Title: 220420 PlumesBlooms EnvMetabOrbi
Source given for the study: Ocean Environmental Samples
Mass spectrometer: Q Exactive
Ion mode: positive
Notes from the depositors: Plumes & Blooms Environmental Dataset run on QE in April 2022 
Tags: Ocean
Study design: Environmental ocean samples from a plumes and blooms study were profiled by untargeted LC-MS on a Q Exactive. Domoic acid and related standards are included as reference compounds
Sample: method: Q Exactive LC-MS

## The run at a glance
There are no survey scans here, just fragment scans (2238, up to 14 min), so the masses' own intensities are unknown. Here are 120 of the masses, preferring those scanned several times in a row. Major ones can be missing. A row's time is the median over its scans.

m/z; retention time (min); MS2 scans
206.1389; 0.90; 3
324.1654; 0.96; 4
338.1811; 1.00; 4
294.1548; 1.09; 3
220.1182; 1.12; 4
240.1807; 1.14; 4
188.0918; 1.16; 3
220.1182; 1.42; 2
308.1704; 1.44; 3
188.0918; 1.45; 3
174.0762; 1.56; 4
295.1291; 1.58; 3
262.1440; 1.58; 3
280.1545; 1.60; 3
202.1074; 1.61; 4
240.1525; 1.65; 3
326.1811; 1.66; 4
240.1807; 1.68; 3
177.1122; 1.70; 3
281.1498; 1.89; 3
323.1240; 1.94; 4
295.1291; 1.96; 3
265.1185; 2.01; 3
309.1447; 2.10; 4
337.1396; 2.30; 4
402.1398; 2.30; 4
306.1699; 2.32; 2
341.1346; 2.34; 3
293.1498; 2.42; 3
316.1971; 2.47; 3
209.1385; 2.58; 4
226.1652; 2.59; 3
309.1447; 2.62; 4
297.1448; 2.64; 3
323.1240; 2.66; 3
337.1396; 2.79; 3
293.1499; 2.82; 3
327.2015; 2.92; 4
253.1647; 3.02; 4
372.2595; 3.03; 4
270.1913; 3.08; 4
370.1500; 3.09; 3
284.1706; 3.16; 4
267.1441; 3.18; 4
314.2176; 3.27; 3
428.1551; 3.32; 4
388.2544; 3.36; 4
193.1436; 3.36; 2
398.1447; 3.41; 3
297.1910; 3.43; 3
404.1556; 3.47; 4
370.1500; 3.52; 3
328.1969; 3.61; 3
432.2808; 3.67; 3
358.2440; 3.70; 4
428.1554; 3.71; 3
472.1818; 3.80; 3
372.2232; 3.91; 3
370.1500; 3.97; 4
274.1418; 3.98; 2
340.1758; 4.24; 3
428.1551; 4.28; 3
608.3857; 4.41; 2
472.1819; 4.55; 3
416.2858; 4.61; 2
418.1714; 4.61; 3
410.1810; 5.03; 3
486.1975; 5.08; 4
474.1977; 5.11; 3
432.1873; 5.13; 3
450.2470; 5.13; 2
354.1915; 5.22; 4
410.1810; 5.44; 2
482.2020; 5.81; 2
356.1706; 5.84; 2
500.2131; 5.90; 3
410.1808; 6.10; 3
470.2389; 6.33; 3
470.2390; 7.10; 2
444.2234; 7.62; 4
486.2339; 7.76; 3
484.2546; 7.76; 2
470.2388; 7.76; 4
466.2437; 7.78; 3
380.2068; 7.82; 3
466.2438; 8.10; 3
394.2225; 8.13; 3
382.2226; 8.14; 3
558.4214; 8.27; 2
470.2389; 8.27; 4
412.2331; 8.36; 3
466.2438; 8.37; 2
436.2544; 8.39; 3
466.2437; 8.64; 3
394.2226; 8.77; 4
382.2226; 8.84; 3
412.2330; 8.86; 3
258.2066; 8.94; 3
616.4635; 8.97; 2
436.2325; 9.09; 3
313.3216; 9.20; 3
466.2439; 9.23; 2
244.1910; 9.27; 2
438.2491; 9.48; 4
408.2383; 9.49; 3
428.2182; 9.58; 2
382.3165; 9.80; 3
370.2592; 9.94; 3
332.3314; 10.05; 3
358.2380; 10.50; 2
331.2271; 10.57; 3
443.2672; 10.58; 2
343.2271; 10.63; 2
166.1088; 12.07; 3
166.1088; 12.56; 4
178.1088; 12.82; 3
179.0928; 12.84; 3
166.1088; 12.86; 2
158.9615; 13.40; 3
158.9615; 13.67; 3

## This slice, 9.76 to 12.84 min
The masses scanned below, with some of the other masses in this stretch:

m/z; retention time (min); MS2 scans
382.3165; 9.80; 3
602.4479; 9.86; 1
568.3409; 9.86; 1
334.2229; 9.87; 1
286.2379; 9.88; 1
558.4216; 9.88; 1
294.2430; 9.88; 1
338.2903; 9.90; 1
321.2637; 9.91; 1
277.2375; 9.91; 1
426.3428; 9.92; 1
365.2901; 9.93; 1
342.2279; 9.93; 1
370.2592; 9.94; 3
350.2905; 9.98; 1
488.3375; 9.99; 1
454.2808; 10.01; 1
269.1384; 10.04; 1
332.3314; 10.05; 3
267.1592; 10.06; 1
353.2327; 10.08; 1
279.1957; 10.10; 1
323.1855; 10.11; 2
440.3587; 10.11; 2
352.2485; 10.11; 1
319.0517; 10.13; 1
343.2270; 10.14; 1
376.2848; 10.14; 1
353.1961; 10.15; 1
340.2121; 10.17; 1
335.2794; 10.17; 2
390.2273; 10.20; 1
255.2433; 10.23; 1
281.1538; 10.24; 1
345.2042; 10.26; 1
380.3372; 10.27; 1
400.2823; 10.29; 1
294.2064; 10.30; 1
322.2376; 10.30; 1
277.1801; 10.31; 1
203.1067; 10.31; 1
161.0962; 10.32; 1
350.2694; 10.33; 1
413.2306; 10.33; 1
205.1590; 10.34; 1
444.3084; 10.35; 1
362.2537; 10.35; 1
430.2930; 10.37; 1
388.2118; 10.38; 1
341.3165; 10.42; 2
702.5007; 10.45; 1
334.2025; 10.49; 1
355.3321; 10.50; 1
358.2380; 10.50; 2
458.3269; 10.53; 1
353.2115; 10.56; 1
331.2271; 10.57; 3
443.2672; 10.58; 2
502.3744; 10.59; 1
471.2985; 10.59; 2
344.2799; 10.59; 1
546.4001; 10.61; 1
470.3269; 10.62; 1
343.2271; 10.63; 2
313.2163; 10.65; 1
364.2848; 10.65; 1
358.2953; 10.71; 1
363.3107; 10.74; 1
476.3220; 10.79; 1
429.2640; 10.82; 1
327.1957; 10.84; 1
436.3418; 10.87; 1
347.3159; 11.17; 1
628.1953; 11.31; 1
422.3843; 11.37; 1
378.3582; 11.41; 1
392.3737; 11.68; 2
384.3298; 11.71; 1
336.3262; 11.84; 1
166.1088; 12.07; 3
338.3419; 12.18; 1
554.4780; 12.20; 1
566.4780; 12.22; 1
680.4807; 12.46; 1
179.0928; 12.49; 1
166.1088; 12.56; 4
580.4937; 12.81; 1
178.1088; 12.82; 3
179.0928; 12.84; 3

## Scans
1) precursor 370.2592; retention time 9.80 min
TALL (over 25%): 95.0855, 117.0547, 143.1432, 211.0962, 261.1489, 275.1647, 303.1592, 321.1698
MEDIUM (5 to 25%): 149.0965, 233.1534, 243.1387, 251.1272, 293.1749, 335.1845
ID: Tentative composition C20H36NO5+. Estimated probability 0.88.
Assigned peaks: 293.1749: C17H25O4+ | 275.1647: C17H23O3+ | 211.0962: C11H15O4+ | 149.0965: C10H13O+ | 143.1432: C9H19O+ | 117.0547: C5H9O3+ | 95.0855: C7H11+

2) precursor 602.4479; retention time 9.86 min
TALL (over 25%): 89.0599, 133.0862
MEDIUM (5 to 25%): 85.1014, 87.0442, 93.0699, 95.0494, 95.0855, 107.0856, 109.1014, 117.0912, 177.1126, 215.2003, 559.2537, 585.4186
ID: Ion C29H64NO11+, likely [M+NH4]+ of C29H60O11; structure open. Estimated probability 0.95.
Chance of each structure for C29H60O11 [M+NH4]+: CCCCCCCCCOCCOCCOCCOCCOCCOCCOCCOCCOCCOCCO, p=0.27 | something else, p=0.73
Assigned peaks: 215.2003: C13H27O2+ | 177.1126: C8H17O4+ | 133.0862: C6H13O3+ | 117.0912: C6H13O2+ | 109.1014: C8H13+ | 107.0856: C8H11+ | 95.0855: C7H11+ | 95.0494: C6H7O+ | 93.0699: C7H9+ | 89.0599: C4H9O2+ | 87.0442: C4H7O2+ | 85.1014: C6H13+

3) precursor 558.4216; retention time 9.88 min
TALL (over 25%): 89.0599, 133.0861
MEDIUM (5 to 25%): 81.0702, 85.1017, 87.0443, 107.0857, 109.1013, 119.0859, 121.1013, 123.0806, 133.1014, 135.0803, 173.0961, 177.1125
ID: Ion C27H60NO10+, likely [M+NH4]+ of C27H56O10; structure open. Estimated probability 0.95.
Chance of each structure for C27H56O10 [M+NH4]+: CCCCCCCCCOCCOCCOCCOCCOCCOCCOCCOCCOCCO, p=0.19 | something else, p=0.81
Assigned peaks: 177.1125: C8H17O4+ | 173.0961: C12H13O+ | 135.0803: C9H11O+ | 133.1014: C10H13+ | 133.0861: C6H13O3+ | 123.0806: C8H11O+ | 121.1013: C9H13+ | 119.0859: C9H11+ | 109.1013: C8H13+ | 107.0857: C8H11+ | 89.0599: C4H9O2+ | 87.0443: C4H7O2+ | 85.1017: C6H13+ | 81.0702: C6H9+

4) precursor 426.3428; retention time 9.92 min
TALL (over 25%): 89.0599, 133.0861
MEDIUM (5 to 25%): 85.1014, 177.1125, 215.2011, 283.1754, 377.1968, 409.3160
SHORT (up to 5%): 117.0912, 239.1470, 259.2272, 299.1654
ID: Ion C21H48NO7+, likely [M+NH4]+ of C21H44O7; structure open. Estimated probability 0.99.
Chance of each structure for C21H44O7 [M+NH4]+: CCCCCCCCCOCCOCCOCCOCCOCCOCCO, p=0.27 | something else, p=0.73
Assigned peaks: 409.3160: C21H45O7+ (NH3 lost) | 283.1754: C12H27O7+ | 215.2011: C13H27O2+ | 177.1125: C8H17O4+ | 133.0861: C6H13O3+ | 89.0599: C4H9O2+ | 85.1014: C6H13+

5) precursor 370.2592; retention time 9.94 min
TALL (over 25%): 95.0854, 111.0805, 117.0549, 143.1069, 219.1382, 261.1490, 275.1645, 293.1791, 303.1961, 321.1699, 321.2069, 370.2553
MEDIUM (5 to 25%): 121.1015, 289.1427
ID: Ion C20H36NO5+, likely [M+NH4]+ of C20H32O5; structure open. Estimated probability 0.82.
Assigned peaks: 370.2553: C20H36NO5+ precursor | 321.2069: C19H29O4+ | 303.1961: C19H27O3+ | 275.1645: C17H23O3+ | 143.1069: C8H15O2+ | 121.1015: C9H13+ | 117.0549: C5H9O3+ | 111.0805: C7H11O+ | 95.0854: C7H11+

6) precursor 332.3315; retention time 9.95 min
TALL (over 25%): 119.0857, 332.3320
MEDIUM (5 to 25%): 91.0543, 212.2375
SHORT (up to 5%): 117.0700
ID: Likely dodecyl-[(4-ethylphenyl)methyl]-dimethylazanium, CCCCCCCCCCCC[N+](C)(C)Cc1ccc(CC)cc1 or a close isomer (C23H42N, [M]+). Estimated probability 0.72.
Assigned peaks: 332.3320: C23H42N+ precursor | 212.2375: C14H30N+ | 119.0857: C9H11+ | 91.0543: C7H7+

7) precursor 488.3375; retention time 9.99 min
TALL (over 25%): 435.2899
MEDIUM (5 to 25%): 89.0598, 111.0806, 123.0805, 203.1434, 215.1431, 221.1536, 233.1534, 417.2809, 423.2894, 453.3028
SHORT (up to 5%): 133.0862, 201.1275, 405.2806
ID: Ion C29H46NO5+, likely [M+NH4]+ of C29H42O5; structure open. Estimated probability 0.99.
Assigned peaks: 435.2899: C29H39O3+ (2 H2O + NH3 lost) | 423.2894: C28H39O3+ | 233.1534: C15H21O2+ | 221.1536: C14H21O2+ | 215.1431: C15H19O+ | 203.1434: C14H19O+ | 201.1275: C14H17O+ | 123.0805: C8H11O+ | 111.0806: C7H11O+

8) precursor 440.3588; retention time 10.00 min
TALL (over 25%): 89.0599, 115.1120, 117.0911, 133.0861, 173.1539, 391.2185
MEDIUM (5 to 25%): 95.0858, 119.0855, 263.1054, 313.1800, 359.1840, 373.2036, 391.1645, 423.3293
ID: Ion C22H50NO7+, likely [M+NH4]+ of C22H46O7; structure open. A better scan would help confirm this. Estimated probability 0.91.
Assigned peaks: 173.1539: C10H21O2+ | 133.0861: C6H13O3+ | 119.0855: C9H11+ | 117.0911: C6H13O2+ | 115.1120: C7H15O+ | 95.0858: C7H11+ | 89.0599: C4H9O2+

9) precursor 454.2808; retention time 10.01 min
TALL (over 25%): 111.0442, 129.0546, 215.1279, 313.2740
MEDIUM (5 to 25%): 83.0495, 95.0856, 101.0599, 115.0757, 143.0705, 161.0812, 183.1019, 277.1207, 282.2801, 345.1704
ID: Formula candidates: C24H40NO7+, score 0.50. Assuming C24H40NO7+: peaks explained: 313.2740 C19H37O3+, 282.2801 C18H36NO+, 215.1279 C11H19O4+, 183.1019 C10H15O3+, 161.0812 C7H13O4+, 143.0705 C7H11O3+, 129.0546 C6H9O3+, 115.0757 C6H11O2+, 111.0442 C6H7O2+, 101.0599 C5H9O2+, 95.0856 C7H11+, 83.0495 C5H7O+.

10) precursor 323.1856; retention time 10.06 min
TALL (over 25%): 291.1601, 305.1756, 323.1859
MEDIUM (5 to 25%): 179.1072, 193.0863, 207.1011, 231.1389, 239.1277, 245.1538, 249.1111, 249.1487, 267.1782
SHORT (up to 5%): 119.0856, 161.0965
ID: Ion formula C18H27O5+; adduct and structure open. Estimated probability 1.00.
Assigned peaks: 323.1859: C18H27O5+ precursor | 305.1756: C18H25O4+ (H2O lost) | 291.1601: C17H23O4+ (CH4O lost) | 249.1487: C15H21O3+ (C3H6O2 lost) | 245.1538: C16H21O2+ (C2H6O3 lost) | 239.1277: C13H19O4+ (C5H8O lost) | 231.1389: C15H19O2+ (C3H8O3 lost) | 207.1011: C12H15O3+ | 193.0863: C11H13O3+ | 179.1072: C11H15O2+ | 161.0965: C11H13O+ | 119.0856: C9H11+

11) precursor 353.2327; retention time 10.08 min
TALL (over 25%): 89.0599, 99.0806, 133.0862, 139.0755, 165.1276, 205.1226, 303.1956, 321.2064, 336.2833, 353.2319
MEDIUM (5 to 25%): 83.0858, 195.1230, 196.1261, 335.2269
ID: Ion C20H33O5+, likely [M+H]+ of C20H32O5; structure open. Estimated probability 0.88.
Assigned peaks: 353.2319: C20H33O5+ precursor | 321.2064: C19H29O4+ (CH4O lost) | 303.1956: C19H27O3+ | 205.1226: C13H17O2+ | 195.1230: C8H19O5+ | 165.1276: C11H17O+ | 139.0755: C8H11O2+ | 99.0806: C6H11O+ | 83.0858: C6H11+

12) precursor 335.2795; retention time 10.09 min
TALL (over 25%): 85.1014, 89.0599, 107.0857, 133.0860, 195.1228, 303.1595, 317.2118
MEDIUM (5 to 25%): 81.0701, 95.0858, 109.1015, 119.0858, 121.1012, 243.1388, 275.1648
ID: Ion C18H39O5+, likely [M+H]+ of C18H38O5; structure open. Estimated probability 0.92. Likely class: Organooxygen compounds. A better scan would help confirm this.
Assigned peaks: 195.1228: C8H19O5+ | 121.1012: C9H13+ | 119.0858: C9H11+ | 109.1015: C8H13+ | 107.0857: C8H11+ | 95.0858: C7H11+ | 85.1014: C6H13+ | 81.0701: C6H9+

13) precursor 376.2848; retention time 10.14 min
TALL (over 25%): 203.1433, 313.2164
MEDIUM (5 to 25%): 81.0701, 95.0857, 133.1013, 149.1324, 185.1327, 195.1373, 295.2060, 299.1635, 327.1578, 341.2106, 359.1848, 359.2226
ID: Ion formula C23H38NO3+; adduct and structure open. Estimated probability 0.99.
Assigned peaks: 313.2164: C21H29O2+ | 295.2060: C21H27O+ | 203.1433: C14H19O+ | 195.1373: C12H19O2+ | 185.1327: C14H17+ | 149.1324: C11H17+ | 133.1013: C10H13+ | 95.0857: C7H11+ | 81.0701: C6H9+

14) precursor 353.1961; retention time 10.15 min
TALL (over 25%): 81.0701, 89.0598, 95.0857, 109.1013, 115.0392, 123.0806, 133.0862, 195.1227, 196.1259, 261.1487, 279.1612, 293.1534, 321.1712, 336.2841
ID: Tentative composition C19H29O6+. Estimated probability 0.81.
Assigned peaks: 261.1487: C16H21O3+ (C3H8O3 lost) | 195.1227: C8H19O5+ | 133.0862: C6H13O3+ | 123.0806: C8H11O+ | 115.0392: C5H7O3+ | 109.1013: C8H13+ | 95.0857: C7H11+ | 89.0598: C4H9O2+ | 81.0701: C6H9+

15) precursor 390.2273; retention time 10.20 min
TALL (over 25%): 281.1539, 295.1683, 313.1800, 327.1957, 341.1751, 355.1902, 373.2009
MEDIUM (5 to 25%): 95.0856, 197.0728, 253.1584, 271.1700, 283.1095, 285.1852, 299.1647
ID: Tentative composition C22H32NO5+. Estimated probability 0.84.
Assigned peaks: 373.2009: C22H29O5+ (NH3 lost) | 355.1902: C22H27O4+ (H2O + NH3 lost) | 341.1751: C21H25O4+ | 327.1957: C21H27O3+ (CH5NO2 lost) | 313.1800: C20H25O3+ (C2H7NO2 lost) | 299.1647: C19H23O3+ (C3H9NO2 lost) | 285.1852: C19H25O2+ | 281.1539: C19H21O2+ | 271.1700: C18H23O2+ | 253.1584: C18H21O+ | 95.0856: C7H11+

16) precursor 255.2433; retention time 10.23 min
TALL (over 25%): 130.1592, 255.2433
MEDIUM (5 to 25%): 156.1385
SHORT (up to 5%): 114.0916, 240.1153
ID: Ion C15H31N2O+, likely [M+H]+ of C15H30N2O; structure open. Estimated probability 0.95.
Chance of each structure for C15H30N2O [M+H]+: 1,1-dibutyl-3-cyclohexylurea, CCCCN(CCCC)C(=O)NC1CCCCC1, p=0.32 | 3-cyclohexyl-1,1-bis(2-methylpropyl)urea, CC(C)CN(CC(C)C)C(=O)NC1CCCCC1, p=0.17 | something else, p=0.51
Assigned peaks: 255.2433: C15H31N2O+ precursor | 156.1385: C9H18NO+ (C6H13N lost) | 130.1592: C8H20N+

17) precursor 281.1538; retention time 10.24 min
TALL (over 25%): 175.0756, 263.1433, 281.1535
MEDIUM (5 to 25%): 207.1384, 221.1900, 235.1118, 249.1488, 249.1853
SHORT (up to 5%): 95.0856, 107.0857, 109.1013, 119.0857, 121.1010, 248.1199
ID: Ion formula C19H21O2+; adduct and structure open. Estimated probability 0.99.
Assigned peaks: 281.1535: C19H21O2+ precursor | 263.1433: C19H19O+ (H2O lost) | 235.1118: C17H15O+ (C2H6O lost) | 175.0756: C11H11O2+ | 121.1010: C9H13+ | 119.0857: C9H11+ | 109.1013: C8H13+ | 107.0857: C8H11+ | 95.0856: C7H11+

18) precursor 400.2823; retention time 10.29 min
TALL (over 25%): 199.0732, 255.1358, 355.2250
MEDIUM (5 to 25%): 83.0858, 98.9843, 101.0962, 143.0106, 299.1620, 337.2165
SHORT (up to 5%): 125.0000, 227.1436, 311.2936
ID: Tentative composition C18H43NO6P+. Estimated probability 0.53.
Assigned peaks: 355.2250: C16H36O6P+ (C2H7N lost) | 299.1620: C12H28O6P+ | 255.1358: C10H24O5P+ | 199.0732: C6H16O5P+ | 143.0106: C2H8O5P+ | 125.0000: C2H6O4P+ | 101.0962: C6H13O+ | 98.9843: H4O4P+ | 83.0858: C6H11+

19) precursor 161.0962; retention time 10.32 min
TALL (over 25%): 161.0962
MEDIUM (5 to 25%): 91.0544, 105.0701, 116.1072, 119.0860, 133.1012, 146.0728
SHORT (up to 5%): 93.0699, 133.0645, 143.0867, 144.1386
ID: Ion formula C11H13O+; adduct and structure open. Estimated probability 1.00.
Chance of each structure: 2,8-dimethyl-3,4-dihydro-2H-chromen-4-ol, Cc1cccc2c1OC(C)CC2O as [M+H-H2O]+, p=0.04 | 2,6-dimethyl-2H-chromene, Cc1ccc2c(c1)C=CC(C)O2 as [M+H]+, p=0.03 | 2,7-dimethyl-2H-chromene, Cc1ccc2c(c1)OC(C)C=C2 as [M+H]+, p=0.03 | Cc1ccc2c(c1)C(O)C(C)CO2 as [M+H-H2O]+ (in silico), p=0.03 | something else, p=0.87
Assigned peaks: 161.0962: C11H13O+ precursor | 146.0728: C10H10O+• | 133.1012: C10H13+ (CO lost) | 133.0645: C9H9O+ (C2H4 lost) | 119.0860: C9H11+ (C2H2O lost) | 105.0701: C8H9+ (C3H4O lost) | 93.0699: C7H9+ (C4H4O lost) | 91.0544: C7H7+ (C4H6O lost)

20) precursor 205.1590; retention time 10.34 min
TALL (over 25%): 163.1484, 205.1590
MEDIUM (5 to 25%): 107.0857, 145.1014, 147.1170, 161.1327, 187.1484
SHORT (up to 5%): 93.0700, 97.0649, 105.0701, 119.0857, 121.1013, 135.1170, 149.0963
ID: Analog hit: 5-hydroxyculmorin | CC1(C)C(O)CCC2(C)C3C(O)CC2(C)C(O)C31 | [M+H-2H2O]+ | delta -14.0157 | -CH2. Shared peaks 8, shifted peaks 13. That gives C14H21O+. Treat the relationship as a lead only.
Assigned peaks: 205.1590: C14H21O+ precursor | 187.1484: C14H19+ (H2O lost) | 163.1484: C12H19+ (C2H2O lost) | 161.1327: C12H17+ (C2H4O lost) | 149.0963: C10H13O+ (C4H8 lost) | 147.1170: C11H15+ (C3H6O lost) | 145.1014: C11H13+ (C3H8O lost) | 135.1170: C10H15+ (C4H6O lost) | 121.1013: C9H13+ (C5H8O lost) | 119.0857: C9H11+ (C5H10O lost) | 107.0857: C8H11+ (C6H10O lost) | 105.0701: C8H9+ | 97.0649: C6H9O+ | 93.0700: C7H9+

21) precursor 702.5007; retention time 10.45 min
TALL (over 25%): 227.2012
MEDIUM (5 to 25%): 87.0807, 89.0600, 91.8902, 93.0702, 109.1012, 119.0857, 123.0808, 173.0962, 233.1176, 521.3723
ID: Ion C34H72NO13+, likely [M+NH4]+ of C34H68O13; structure open. Estimated probability 0.94.
Chance of each structure for C34H68O13 [M+NH4]+: CCCCCCCCCCCC(=O)OCCOCCOCCOCCOCCOCCOCCOCCOCCOCCOCCO, p=0.41 | something else, p=0.59
Assigned peaks: 233.1176: C14H17O3+ | 227.2012: C14H27O2+ | 173.0962: C12H13O+ | 123.0808: C8H11O+ | 119.0857: C9H11+ | 109.1012: C8H13+ | 93.0702: C7H9+ | 89.0600: C4H9O2+ | 87.0807: C5H11O+

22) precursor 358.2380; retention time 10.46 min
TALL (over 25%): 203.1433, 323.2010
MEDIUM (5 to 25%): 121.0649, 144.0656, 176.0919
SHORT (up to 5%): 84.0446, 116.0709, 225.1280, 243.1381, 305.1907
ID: Ion formula C22H32NO3+; adduct and structure open. Estimated probability 0.98.
Assigned peaks: 323.2010: C22H27O2+ (H2O + NH3 lost) | 305.1907: C22H25O+ (2 H2O + NH3 lost) | 243.1381: C16H19O2+ | 225.1280: C16H17O+ | 203.1433: C14H19O+ | 121.0649: C8H9O+

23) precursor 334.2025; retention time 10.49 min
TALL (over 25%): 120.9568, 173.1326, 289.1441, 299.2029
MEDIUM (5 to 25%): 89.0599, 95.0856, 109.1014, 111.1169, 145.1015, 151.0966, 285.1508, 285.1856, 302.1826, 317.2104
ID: Precursor loses C2H7N to 289.1441. By mass alone: 173.1326 C13H17+, 151.0966 C6H15O4+, 145.1015 C11H13+, 111.1169 C8H15+, 109.1014 C8H13+, 95.0856 C7H11+, 89.0599 C4H9O2+.

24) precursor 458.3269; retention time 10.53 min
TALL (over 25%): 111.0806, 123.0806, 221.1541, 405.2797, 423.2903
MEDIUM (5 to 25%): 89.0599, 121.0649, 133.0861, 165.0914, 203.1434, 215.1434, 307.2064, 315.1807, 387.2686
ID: Tentative composition C28H44NO4+. Estimated probability 0.81.
Assigned peaks: 423.2903: C28H39O3+ (H2O + NH3 lost) | 405.2797: C28H37O2+ (2 H2O + NH3 lost) | 387.2686: C28H35O+ | 221.1541: C14H21O2+ | 215.1434: C15H19O+ | 203.1434: C14H19O+ | 165.0914: C10H13O2+ | 123.0806: C8H11O+ | 121.0649: C8H9O+ | 111.0806: C7H11O+

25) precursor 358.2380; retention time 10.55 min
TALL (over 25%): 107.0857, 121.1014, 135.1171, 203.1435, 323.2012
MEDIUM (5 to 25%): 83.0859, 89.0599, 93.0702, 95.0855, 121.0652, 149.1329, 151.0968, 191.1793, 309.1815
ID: Ion C22H32NO3+, likely [M+NH4]+ of C22H28O3; structure open. Estimated probability 0.71.
Assigned peaks: 323.2012: C22H27O2+ (H2O + NH3 lost) | 203.1435: C14H19O+ | 191.1793: C14H23+ | 149.1329: C11H17+ | 135.1171: C10H15+ | 121.1014: C9H13+ | 121.0652: C8H9O+ | 107.0857: C8H11+ | 95.0855: C7H11+ | 93.0702: C7H9+ | 83.0859: C6H11+

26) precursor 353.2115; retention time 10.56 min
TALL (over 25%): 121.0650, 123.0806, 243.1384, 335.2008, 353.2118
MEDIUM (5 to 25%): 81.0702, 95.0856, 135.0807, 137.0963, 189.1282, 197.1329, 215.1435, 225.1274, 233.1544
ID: Ion formula C23H29O3+; adduct and structure open. Estimated probability 0.99.
Assigned peaks: 353.2118: C23H29O3+ precursor | 335.2008: C23H27O2+ (H2O lost) | 243.1384: C16H19O2+ | 233.1544: C15H21O2+ | 225.1274: C16H17O+ | 215.1435: C15H19O+ | 197.1329: C15H17+ | 189.1282: C13H17O+ | 137.0963: C9H13O+ | 135.0807: C9H11O+ | 123.0806: C8H11O+ | 121.0650: C8H9O+ | 95.0856: C7H11+ | 81.0702: C6H9+

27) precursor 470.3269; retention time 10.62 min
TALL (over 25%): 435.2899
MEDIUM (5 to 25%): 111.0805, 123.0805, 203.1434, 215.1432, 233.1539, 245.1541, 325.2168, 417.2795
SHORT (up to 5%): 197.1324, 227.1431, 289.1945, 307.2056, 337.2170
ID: Ion formula C29H44NO4+; adduct and structure open. Estimated probability 1.00.
Assigned peaks: 435.2899: C29H39O3+ (H2O + NH3 lost) | 417.2795: C29H37O2+ (2 H2O + NH3 lost) | 337.2170: C23H29O2+ | 325.2168: C22H29O2+ | 245.1541: C16H21O2+ | 233.1539: C15H21O2+ | 227.1431: C16H19O+ | 215.1432: C15H19O+ | 203.1434: C14H19O+ | 123.0805: C8H11O+ | 111.0805: C7H11O+

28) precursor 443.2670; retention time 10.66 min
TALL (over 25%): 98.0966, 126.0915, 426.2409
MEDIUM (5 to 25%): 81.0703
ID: Formula candidates: C27H36N2NaO2+, score 0.56. If right, neutral C27H36N2O2, [M+Na]+. Assuming C27H36N2NaO2+: peaks explained: 426.2409 C27H33NNaO2+, 126.0915 C7H12NO+, 98.0966 C6H12N+, 81.0703 C6H9+. Precursor loses NH3 to 426.2409.

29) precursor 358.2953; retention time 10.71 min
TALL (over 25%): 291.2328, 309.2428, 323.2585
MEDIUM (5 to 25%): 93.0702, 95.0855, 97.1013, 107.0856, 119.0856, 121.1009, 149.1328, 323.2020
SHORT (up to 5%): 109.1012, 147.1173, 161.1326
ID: Ion formula C20H40NO4+; adduct and structure open. Estimated probability 1.00.
Assigned peaks: 323.2585: C20H35O3+ (H2O + NH3 lost) | 309.2428: C19H33O3+ | 291.2328: C19H31O2+ | 161.1326: C12H17+ | 149.1328: C11H17+ | 147.1173: C11H15+ | 121.1009: C9H13+ | 119.0856: C9H11+ | 109.1012: C8H13+ | 107.0856: C8H11+ | 97.1013: C7H13+ | 95.0855: C7H11+ | 93.0702: C7H9+

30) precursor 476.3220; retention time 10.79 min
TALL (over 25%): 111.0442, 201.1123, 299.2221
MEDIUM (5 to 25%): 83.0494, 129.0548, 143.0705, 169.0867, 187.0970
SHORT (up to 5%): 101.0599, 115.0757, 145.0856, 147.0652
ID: Ion C24H46NO8+, likely [M+NH4]+ of C24H42O8; structure open. Estimated probability 0.99.
Assigned peaks: 299.2221: C17H31O4+ | 201.1123: C10H17O4+ | 187.0970: C9H15O4+ | 169.0867: C9H13O3+ | 147.0652: C6H11O4+ | 143.0705: C7H11O3+ | 129.0548: C6H9O3+ | 115.0757: C6H11O2+ | 111.0442: C6H7O2+ | 101.0599: C5H9O2+ | 83.0494: C5H7O+

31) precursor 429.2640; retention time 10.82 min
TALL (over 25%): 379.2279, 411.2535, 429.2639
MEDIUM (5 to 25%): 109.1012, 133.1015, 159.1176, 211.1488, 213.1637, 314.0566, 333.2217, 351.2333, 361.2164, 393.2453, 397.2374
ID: Ion formula C26H37O5+; adduct and structure open. Estimated probability 0.99.
Assigned peaks: 429.2639: C26H37O5+ precursor | 411.2535: C26H35O4+ (H2O lost) | 397.2374: C25H33O4+ (CH4O lost) | 379.2279: C25H31O3+ | 361.2164: C25H29O2+ | 351.2333: C24H31O2+ (C2H6O3 lost) | 333.2217: C24H29O+ | 213.1637: C16H21+ | 211.1488: C16H19+ | 159.1176: C12H15+ | 133.1015: C10H13+ | 109.1012: C8H13+

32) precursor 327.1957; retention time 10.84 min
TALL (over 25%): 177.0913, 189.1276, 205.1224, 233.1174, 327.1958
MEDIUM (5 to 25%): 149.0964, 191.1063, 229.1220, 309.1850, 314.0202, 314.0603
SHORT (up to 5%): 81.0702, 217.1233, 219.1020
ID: Ion formula C21H27O3+; adduct and structure open. Estimated probability 0.99.
Assigned peaks: 327.1958: C21H27O3+ precursor | 309.1850: C21H25O2+ (H2O lost) | 233.1174: C14H17O3+ (C7H10 lost) | 229.1220: C15H17O2+ (C6H10O lost) | 205.1224: C13H17O2+ | 191.1063: C12H15O2+ | 189.1276: C13H17O+ | 177.0913: C11H13O2+ | 149.0964: C10H13O+

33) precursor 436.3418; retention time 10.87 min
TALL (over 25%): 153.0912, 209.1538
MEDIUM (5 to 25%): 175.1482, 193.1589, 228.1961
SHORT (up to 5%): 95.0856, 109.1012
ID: Tentative composition C26H46NO4+. Estimated probability 0.77.
Assigned peaks: 228.1961: C13H26NO2+ | 209.1538: C13H21O2+ | 193.1589: C13H21O+ | 175.1482: C13H19+ | 153.0912: C9H13O2+

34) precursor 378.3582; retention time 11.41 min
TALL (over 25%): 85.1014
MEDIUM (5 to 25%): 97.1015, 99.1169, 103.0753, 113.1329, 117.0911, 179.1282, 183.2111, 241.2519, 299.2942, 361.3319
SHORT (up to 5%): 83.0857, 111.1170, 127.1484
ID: Ion C21H48NO4+, likely [M+NH4]+ of C21H44O4; structure open. Estimated probability 0.97.
Assigned peaks: 361.3319: C21H45O4+ (NH3 lost) | 299.2942: C19H39O2+ | 183.2111: C13H27+ | 179.1282: C8H19O4+ | 127.1484: C9H19+ | 117.0911: C6H13O2+ | 113.1329: C8H17+ | 111.1170: C8H15+ | 103.0753: C5H11O2+ | 99.1169: C7H15+ | 97.1015: C7H13+ | 85.1014: C6H13+ | 83.0857: C6H11+

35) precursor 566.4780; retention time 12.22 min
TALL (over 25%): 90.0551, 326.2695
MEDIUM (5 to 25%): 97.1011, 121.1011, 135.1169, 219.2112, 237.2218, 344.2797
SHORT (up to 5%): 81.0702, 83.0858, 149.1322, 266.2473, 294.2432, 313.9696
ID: Ion formula C34H64NO5+; adduct and structure open. Estimated probability 0.99. Likely class: Carboxylic acids and derivatives.
Assigned peaks: 344.2797: C19H38NO4+ | 326.2695: C19H36NO3+ | 266.2473: C17H32NO+ | 237.2218: C16H29O+ | 219.2112: C16H27+ | 135.1169: C10H15+ | 121.1011: C9H13+ | 97.1011: C7H13+ | 90.0551: C3H8NO2+ | 83.0858: C6H11+ | 81.0702: C6H9+

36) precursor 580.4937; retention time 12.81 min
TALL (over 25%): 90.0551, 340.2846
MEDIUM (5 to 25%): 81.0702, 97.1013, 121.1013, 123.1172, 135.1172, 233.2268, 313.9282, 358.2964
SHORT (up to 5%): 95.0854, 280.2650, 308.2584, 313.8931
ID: Ion C35H66NO5+, likely [M+H]+ of C35H65NO5; structure open. Estimated probability 0.96. Likely class: Carboxylic acids and derivatives.
Chance of each structure for C35H65NO5 [M+H]+: COC(=O)CNC(=O)CC(CCCCCCCCCCCC(C)C)OC(=O)CCC=CCCCCCCCC(C)C, p=0.46 | something else, p=0.54
Assigned peaks: 358.2964: C20H40NO4+ | 340.2846: C20H38NO3+ | 233.2268: C17H29+ | 135.1172: C10H15+ | 123.1172: C9H15+ | 121.1013: C9H13+ | 97.1013: C7H13+ | 90.0551: C3H8NO2+ | 81.0702: C6H9+

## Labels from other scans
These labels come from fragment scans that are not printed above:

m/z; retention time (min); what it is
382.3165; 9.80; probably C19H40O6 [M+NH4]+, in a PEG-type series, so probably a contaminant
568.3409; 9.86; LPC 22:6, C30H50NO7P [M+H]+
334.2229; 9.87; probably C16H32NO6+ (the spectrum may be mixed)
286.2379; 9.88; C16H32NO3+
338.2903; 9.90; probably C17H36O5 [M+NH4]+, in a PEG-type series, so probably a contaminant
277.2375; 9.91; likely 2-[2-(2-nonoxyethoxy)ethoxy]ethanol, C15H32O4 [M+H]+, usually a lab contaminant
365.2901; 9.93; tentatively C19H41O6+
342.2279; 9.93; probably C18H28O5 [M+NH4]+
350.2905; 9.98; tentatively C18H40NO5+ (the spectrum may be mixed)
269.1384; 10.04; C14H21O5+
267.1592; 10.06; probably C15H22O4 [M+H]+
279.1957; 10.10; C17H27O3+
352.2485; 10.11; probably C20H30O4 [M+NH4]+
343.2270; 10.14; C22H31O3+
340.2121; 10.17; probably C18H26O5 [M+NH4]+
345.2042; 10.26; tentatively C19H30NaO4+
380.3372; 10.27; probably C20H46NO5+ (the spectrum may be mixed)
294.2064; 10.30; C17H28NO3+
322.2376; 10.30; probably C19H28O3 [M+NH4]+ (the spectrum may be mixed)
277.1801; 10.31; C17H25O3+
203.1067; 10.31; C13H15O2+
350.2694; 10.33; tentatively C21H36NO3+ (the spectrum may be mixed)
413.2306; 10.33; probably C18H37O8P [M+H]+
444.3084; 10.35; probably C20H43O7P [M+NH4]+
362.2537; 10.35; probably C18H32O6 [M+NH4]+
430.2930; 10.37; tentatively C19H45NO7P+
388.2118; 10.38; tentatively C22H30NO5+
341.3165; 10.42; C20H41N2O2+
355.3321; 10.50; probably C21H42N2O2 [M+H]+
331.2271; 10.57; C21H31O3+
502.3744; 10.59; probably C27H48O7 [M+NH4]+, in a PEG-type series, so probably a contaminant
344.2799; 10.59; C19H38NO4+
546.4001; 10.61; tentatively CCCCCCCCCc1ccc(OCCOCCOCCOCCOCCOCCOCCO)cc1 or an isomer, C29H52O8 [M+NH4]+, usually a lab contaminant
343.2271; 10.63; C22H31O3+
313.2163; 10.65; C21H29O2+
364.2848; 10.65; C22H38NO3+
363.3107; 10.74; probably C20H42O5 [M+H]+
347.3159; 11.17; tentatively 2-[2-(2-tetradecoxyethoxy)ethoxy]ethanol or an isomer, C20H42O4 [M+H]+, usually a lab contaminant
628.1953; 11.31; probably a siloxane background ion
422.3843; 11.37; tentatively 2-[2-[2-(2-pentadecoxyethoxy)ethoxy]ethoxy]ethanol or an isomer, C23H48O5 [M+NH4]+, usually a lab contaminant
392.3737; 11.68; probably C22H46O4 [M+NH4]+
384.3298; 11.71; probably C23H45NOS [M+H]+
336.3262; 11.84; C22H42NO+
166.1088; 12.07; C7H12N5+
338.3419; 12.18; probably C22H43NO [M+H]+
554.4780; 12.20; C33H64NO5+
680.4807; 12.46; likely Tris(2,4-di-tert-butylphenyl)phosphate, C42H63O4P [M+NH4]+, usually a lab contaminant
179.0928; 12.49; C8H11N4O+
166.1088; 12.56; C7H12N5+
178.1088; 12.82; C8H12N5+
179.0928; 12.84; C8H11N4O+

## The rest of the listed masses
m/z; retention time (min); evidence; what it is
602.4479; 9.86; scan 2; probably C29H60O11 [M+NH4]+
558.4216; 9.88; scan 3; probably C27H56O10 [M+NH4]+
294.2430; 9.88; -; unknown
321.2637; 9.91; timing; probably [M+H]+ of the molecule that gives 338.2903 (C17H36O5), in a PEG-type series, so probably a contaminant
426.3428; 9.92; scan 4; probably C21H44O7 [M+NH4]+, in a PEG-type series, so probably a contaminant
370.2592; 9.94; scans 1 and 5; probably C20H32O5 [M+NH4]+
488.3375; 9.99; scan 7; probably C29H42O5 [M+NH4]+
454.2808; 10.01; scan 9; unknown
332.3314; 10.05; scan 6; likely dodecyl-[(4-ethylphenyl)methyl]-dimethylazanium or an isomer, C23H42N [M]+, usually a lab contaminant
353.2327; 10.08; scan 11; probably C20H32O5 [M+H]+
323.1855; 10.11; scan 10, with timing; probably [M+H]+ of the molecule that gives 340.2121 (C18H26O5)
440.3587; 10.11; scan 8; probably C22H46O7 [M+NH4]+
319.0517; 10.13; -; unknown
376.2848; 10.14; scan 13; C23H38NO3+
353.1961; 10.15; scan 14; tentatively C19H29O6+
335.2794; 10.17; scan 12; probably C18H38O5 [M+H]+
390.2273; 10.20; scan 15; tentatively C22H32NO5+
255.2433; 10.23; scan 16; probably C15H30N2O [M+H]+
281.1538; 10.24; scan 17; C19H21O2+
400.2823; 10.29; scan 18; tentatively C18H43NO6P+
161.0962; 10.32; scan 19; C11H13O+
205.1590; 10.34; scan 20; C14H21O+
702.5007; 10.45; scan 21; probably C34H68O13 [M+NH4]+
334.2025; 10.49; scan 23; unknown
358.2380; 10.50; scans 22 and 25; probably C22H28O3 [M+NH4]+
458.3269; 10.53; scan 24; tentatively C28H44NO4+
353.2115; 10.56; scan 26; C23H29O3+
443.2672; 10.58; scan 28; unknown
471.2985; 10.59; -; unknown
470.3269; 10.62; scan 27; C29H44NO4+
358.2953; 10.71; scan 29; C20H40NO4+
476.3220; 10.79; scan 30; probably C24H42O8 [M+NH4]+
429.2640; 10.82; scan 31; C26H37O5+
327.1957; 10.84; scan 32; C21H27O3+
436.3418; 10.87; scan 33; tentatively C26H46NO4+
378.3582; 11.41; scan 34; probably C21H44O4 [M+NH4]+
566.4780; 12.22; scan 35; C34H64NO5+
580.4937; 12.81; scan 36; probably C35H65NO5 [M+H]+

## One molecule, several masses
- At 9.90 min, 2 masses probably come from one molecule, C17H36O5, in a PEG-type series, so probably a contaminant: 338.2903 [M+NH4]+ and 321.2637 [M+H]+.
- At 10.17 min, 2 masses probably come from one molecule, C18H26O5: 340.2121 [M+NH4]+ and 323.1855 [M+H]+.